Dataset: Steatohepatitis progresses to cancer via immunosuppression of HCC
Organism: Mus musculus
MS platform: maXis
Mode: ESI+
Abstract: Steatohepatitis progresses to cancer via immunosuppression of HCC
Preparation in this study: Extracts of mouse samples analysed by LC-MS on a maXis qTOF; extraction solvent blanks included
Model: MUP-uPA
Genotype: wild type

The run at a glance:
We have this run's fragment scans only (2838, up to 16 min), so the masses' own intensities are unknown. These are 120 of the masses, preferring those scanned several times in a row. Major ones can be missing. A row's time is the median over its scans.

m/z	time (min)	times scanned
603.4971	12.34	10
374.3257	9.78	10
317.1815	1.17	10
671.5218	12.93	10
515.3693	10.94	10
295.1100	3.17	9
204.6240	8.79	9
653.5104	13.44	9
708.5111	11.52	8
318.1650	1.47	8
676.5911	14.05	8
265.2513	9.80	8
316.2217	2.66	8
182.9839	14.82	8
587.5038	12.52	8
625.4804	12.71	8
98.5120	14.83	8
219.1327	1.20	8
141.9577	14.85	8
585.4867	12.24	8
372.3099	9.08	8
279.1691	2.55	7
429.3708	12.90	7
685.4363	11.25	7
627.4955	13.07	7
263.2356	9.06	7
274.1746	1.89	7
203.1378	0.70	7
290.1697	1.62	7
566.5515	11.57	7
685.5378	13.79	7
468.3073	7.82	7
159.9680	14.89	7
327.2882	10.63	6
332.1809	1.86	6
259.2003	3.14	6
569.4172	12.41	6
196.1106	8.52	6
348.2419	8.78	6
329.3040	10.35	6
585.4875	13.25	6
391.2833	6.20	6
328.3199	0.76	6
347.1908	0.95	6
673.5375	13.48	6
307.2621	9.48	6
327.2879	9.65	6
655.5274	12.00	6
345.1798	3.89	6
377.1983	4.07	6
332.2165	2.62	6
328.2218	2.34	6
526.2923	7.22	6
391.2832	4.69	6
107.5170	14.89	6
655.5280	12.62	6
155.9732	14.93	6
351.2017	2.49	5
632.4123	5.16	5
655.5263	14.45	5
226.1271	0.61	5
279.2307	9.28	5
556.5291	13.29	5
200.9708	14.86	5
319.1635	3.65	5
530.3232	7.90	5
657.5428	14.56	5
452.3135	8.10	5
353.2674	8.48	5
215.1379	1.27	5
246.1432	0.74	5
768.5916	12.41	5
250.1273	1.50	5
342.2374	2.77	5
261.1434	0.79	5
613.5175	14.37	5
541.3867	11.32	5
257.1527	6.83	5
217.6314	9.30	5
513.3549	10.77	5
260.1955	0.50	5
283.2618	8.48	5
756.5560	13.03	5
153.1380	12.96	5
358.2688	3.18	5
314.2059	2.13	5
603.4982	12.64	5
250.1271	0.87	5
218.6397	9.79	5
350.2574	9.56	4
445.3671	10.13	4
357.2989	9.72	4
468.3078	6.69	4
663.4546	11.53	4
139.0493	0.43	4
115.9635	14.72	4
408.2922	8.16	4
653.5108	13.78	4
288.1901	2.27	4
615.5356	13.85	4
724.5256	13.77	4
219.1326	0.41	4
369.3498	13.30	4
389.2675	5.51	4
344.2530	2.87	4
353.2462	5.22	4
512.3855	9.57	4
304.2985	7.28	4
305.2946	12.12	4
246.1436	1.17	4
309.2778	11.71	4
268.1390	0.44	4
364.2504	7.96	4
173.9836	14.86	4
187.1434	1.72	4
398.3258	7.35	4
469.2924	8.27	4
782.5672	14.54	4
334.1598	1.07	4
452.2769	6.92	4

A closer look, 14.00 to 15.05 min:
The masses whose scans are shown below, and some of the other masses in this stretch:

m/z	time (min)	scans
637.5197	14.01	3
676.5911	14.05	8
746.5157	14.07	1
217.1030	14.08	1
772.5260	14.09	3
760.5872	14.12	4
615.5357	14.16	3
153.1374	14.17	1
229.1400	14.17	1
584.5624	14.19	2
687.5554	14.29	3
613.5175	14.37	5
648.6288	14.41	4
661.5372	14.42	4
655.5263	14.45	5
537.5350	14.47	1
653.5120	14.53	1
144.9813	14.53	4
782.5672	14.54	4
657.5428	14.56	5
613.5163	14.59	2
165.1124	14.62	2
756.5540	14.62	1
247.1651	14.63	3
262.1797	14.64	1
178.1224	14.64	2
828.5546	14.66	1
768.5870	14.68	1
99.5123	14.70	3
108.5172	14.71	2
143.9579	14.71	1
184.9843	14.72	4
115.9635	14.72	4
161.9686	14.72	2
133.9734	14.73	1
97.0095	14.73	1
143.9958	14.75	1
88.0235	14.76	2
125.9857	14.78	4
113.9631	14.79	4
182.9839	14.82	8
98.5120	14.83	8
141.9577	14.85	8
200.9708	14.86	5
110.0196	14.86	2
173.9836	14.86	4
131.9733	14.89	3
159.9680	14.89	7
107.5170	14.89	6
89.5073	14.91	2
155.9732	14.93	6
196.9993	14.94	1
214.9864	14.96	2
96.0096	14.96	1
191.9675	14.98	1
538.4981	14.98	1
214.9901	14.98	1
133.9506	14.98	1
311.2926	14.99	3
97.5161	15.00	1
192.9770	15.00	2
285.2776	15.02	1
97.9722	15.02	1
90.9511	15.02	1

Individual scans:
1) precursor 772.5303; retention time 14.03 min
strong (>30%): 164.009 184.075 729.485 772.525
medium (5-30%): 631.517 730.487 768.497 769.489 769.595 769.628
Best ion formula, uncertain: C43H76NNaO7P+. This scan alone may not settle the call.
Peak assignments:
- 184.075 C12H10NO+
- 729.485 C41H71NaO7P+ (C2H5N lost)
- 772.525 C43H76NNaO7P+ (precursor)

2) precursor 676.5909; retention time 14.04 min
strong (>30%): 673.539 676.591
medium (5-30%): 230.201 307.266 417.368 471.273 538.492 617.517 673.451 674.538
Mass differences fit C3H9N to 617.517.

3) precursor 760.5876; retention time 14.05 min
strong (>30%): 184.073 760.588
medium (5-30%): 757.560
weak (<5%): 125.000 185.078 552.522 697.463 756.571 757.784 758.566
Lipid PC 34:1 (C42H82NO8P, [M+H]+); chains and positions are not fixed.
Peak assignments:
- 184.073 C5H15NO4P+
- 760.588 C42H83NO8P+ (precursor)

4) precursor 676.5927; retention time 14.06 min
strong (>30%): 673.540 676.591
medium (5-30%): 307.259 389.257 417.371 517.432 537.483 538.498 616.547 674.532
Unknown.

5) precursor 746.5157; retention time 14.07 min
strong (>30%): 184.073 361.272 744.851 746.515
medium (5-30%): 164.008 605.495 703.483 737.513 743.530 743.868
Mass differences fit C2H8NO4P to 605.495.

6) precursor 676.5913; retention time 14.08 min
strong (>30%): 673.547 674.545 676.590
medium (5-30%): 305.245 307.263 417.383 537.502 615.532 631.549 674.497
Unassigned.

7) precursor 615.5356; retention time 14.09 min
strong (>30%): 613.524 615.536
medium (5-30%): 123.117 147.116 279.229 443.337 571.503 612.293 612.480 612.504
Best ion formula, uncertain: C40H71O4+. This scan alone may not settle the call.

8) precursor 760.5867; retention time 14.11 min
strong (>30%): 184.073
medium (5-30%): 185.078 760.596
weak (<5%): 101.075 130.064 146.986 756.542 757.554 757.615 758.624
C42H83NO8P+; most likely C42H82NO8P as [M+H]+. No structure assigned. Class: Glycerophospholipids.
Peak assignments:
- 184.073 C5H15NO4P+

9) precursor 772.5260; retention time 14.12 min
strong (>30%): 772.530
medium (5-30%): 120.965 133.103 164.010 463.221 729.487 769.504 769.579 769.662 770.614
Best ion formula, uncertain: C43H76NNaO7P+. This scan alone may not settle the call.

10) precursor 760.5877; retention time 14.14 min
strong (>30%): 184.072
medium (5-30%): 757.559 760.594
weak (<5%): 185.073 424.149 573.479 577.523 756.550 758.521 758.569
Lipid PC 34:1 (C42H82NO8P, [M+H]+); chains and positions are not fixed.
Peak assignments:
- 184.072 C5H15NO4P+

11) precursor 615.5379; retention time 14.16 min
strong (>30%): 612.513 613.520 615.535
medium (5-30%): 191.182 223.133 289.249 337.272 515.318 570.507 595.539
Best ion formula, uncertain: C40H71O4+. This scan alone may not settle the call.

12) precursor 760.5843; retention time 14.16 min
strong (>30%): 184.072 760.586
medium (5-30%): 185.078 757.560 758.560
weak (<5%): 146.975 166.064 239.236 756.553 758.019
Level 3: PC 34:1 | C42H82NO8P | [M+H]+. Sum composition; the individual chains are not resolved.
Peak assignments:
- 184.072 C5H15NO4P+
- 760.586 C42H83NO8P+ (precursor)

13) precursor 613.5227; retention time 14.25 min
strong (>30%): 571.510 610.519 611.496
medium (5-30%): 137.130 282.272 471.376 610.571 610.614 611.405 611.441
Best ion formula, uncertain: C40H69O4+. This scan alone may not settle the call.

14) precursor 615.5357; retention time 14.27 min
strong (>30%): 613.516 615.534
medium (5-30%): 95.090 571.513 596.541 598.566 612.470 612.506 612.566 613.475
Best ion formula, uncertain: C40H71O4+. This scan alone may not settle the call.

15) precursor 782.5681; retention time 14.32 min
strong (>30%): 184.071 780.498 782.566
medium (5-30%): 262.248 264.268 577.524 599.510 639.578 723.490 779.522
C44H81NO8P+; most likely C44H80NO8P as [M+H]+. No structure assigned.

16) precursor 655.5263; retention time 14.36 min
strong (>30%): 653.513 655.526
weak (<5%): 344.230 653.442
Best ion formula, uncertain: C40H72NaO5+. This scan alone may not settle the call.

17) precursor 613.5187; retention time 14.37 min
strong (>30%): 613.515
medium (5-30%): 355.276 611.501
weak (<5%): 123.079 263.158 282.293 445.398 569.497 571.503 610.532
Best ion formula, uncertain: C40H69O4+. This scan alone may not settle the call.

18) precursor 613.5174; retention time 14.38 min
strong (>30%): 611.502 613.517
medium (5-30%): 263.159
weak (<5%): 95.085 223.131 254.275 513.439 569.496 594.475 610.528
Best ion formula, uncertain: C40H69O4+. This scan alone may not settle the call.

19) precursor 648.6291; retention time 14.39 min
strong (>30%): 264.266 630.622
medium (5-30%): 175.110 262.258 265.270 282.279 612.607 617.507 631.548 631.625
Lipid: Cer 18:1;O2/24:1 (C42H81NO3, [M+H]+). Double-bond positions are not determined.
Peak assignments:
- 175.110 C12H15O+
- 264.266 C18H34N+
- 282.279 C18H36NO+
- 612.607 C42H78NO+ (2 H2O lost)
- 630.622 C42H80NO2+ (H2O lost)

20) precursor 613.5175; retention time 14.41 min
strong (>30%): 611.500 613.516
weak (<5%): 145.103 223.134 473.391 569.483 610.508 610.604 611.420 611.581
Best ion formula, uncertain: C40H69O4+. This scan alone may not settle the call.

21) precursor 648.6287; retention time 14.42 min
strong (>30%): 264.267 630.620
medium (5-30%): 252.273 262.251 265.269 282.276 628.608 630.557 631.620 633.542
Cer 18:1;O2/24:1, C42H81NO3, [M+H]+; ceramide by its class-specific fragments.
Peak assignments:
- 262.251 C18H32N+
- 264.267 C18H34N+
- 282.276 C18H36NO+
- 630.620 C42H80NO2+ (H2O lost)

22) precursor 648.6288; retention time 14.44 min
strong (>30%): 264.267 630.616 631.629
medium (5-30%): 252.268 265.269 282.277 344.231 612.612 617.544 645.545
ceramide; Cer 18:1;O2/24:1; C42H81NO3; [M+H]+. Double-bond positions are not determined.
Peak assignments:
- 252.268 C17H34N+
- 264.267 C18H34N+
- 282.277 C18H36NO+
- 630.616 C42H80NO2+ (H2O lost)

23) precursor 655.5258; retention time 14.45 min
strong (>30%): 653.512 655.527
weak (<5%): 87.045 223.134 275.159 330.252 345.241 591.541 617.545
Best ion formula, uncertain: C40H72NaO5+.

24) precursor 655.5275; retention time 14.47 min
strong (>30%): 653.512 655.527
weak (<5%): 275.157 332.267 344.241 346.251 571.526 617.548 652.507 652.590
Best ion formula, uncertain: C40H72NaO5+. This scan alone may not settle the call.

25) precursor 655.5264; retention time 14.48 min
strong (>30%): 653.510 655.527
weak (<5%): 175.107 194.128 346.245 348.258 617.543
Best ion formula, uncertain: C40H72NaO5+. This scan alone may not settle the call.

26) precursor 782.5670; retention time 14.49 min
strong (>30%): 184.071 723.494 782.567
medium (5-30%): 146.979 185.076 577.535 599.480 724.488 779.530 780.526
C44H81NO8P+; most likely C44H80NO8P as [M+H]+. No structure assigned. Class: Glycerophospholipids.
Peak assignments:
- 184.071 C5H15NO4P+
- 723.494 C41H72O8P+ (C3H9N lost)
- 724.488 C40H71NO8P+ (C4H10 lost)
- 782.567 C44H81NO8P+ (precursor)

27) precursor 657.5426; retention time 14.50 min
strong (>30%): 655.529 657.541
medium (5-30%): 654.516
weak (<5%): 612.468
Best ion formula, uncertain: C40H74NaO5+. This scan alone may not settle the call.

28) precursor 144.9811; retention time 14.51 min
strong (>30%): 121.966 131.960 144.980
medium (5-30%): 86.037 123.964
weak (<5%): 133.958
Likely inorganic or metal-containing ion.

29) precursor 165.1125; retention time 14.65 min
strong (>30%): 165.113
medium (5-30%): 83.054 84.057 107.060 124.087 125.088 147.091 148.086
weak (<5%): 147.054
Composition C8H13N4+; not identified further.
Peak assignments:
- 107.060 C6H7N2+ (C2H6N2 lost)
- 124.087 C6H10N3+ (C2H3N lost)
- 148.086 C8H10N3+ (NH3 lost)
- 165.113 C8H13N4+ (precursor)

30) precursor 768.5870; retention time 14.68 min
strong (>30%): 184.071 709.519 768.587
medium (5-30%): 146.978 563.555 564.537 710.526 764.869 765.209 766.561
Best ion formula, uncertain: C44H83NO7P+.
Peak assignments:
- 184.071 C5H15NO4P+
- 563.555 C41H71+
- 709.519 C41H74O7P+ (C3H9N lost)
- 768.587 C44H83NO7P+ (precursor)

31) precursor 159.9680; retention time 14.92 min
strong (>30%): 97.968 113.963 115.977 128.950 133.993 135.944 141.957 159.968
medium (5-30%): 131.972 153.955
Likely inorganic or metal-containing ion.

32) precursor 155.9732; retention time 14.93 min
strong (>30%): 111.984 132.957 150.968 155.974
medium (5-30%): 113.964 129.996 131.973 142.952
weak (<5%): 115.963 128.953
Likely inorganic or metal-containing ion.

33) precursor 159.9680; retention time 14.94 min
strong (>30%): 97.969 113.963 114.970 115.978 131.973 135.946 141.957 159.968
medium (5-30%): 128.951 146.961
Likely inorganic or metal-containing ion.

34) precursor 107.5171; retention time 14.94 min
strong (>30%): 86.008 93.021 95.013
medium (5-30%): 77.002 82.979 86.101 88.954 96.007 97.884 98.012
No confident match or formula.

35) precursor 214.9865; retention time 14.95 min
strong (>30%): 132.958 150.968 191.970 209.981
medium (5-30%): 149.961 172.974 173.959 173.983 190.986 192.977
Likely inorganic or metal-containing ion.

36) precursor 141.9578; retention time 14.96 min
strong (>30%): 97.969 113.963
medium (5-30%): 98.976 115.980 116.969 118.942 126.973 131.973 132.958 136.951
Likely inorganic or metal-containing ion.

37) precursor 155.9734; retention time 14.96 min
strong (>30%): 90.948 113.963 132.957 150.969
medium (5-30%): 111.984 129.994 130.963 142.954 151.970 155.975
Likely inorganic or metal-containing ion.

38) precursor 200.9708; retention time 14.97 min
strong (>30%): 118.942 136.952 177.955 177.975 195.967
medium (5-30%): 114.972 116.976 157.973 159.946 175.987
Likely inorganic or metal-containing ion.

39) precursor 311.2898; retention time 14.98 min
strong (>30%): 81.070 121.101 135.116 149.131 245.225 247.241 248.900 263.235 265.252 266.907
Fragments with one fitting formula: 81.070 C6H9+.

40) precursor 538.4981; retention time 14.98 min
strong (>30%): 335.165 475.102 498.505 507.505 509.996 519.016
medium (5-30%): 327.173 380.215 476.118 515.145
Unassigned.

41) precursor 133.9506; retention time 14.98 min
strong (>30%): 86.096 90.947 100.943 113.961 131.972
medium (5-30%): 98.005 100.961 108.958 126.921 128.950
Unknown.

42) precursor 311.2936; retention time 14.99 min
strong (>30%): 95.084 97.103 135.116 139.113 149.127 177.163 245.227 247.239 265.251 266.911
Likely the lipid FA 18:1 ethyl ester (C20H38O2, [M+H]+).
Peak assignments:
- 95.084 C7H11+
- 135.116 C10H15+
- 139.113 C9H15O+
- 245.227 C18H29+
- 247.239 C18H31+
- 265.251 C18H33O+ (C2H6O lost)

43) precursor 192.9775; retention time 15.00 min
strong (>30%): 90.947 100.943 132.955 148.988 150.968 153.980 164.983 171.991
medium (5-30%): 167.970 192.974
Mass differences fit CO to 164.983, C2H2O to 150.968, CO2 to 148.988.

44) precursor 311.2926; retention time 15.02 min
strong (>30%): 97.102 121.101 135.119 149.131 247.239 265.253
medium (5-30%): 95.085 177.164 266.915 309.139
C20H39O2+; most likely C20H38O2 as [M+H]+. No structure assigned.

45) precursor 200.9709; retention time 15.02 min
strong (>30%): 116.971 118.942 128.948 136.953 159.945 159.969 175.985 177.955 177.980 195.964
Likely inorganic or metal-containing ion.

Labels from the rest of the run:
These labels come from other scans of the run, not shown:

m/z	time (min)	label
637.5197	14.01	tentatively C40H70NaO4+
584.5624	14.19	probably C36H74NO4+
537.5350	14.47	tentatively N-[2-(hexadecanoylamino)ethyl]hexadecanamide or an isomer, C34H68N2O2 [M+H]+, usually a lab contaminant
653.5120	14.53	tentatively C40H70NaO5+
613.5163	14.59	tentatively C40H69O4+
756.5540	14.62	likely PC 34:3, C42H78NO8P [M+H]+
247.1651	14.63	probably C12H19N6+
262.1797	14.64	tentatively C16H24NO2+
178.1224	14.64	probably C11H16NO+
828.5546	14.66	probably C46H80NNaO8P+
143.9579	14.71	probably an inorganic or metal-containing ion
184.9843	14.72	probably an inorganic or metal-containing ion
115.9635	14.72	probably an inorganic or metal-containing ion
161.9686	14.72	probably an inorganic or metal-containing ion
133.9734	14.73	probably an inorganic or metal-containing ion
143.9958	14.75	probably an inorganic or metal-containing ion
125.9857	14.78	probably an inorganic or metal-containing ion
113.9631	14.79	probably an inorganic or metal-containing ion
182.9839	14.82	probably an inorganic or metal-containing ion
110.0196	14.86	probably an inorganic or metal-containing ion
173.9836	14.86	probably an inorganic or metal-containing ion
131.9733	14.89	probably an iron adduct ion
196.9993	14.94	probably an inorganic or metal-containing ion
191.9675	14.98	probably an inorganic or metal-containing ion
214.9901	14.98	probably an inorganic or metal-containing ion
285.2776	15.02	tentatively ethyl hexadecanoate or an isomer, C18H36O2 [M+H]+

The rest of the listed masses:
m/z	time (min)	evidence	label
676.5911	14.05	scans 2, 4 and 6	unknown
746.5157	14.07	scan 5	unknown
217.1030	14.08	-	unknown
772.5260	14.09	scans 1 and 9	tentatively C43H76NNaO7P+
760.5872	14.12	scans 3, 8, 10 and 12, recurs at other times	PC 34:1, C42H82NO8P [M+H]+ (perhaps background, or a peak's tail)
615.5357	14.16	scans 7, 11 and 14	tentatively C40H71O4+
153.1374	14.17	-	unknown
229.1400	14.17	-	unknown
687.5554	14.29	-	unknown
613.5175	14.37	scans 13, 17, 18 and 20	tentatively C40H69O4+
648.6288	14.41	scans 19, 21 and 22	Cer 18:1;O2/24:1, C42H81NO3 [M+H]+
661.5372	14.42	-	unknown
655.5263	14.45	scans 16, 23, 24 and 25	tentatively C40H72NaO5+
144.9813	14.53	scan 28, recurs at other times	probably an inorganic or metal-containing ion (perhaps background, or a peak's tail)
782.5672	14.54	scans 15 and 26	probably C44H80NO8P [M+H]+
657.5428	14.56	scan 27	tentatively C40H74NaO5+
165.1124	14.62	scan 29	C8H13N4+
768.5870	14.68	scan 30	tentatively C44H83NO7P+
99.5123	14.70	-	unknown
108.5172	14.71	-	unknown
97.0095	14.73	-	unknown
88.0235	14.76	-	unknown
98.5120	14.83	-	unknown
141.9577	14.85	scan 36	probably an inorganic or metal-containing ion
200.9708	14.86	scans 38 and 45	probably an inorganic or metal-containing ion
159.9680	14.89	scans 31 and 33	probably an inorganic or metal-containing ion
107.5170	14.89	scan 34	unknown
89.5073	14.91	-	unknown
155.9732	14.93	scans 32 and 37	probably an inorganic or metal-containing ion
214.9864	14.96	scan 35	probably an inorganic or metal-containing ion
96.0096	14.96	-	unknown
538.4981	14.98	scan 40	unknown
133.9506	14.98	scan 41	unknown
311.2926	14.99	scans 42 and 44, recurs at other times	likely FA 18:1 ethyl ester, C20H38O2 [M+H]+ (perhaps background, or a peak's tail)
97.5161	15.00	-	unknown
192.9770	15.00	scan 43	unknown
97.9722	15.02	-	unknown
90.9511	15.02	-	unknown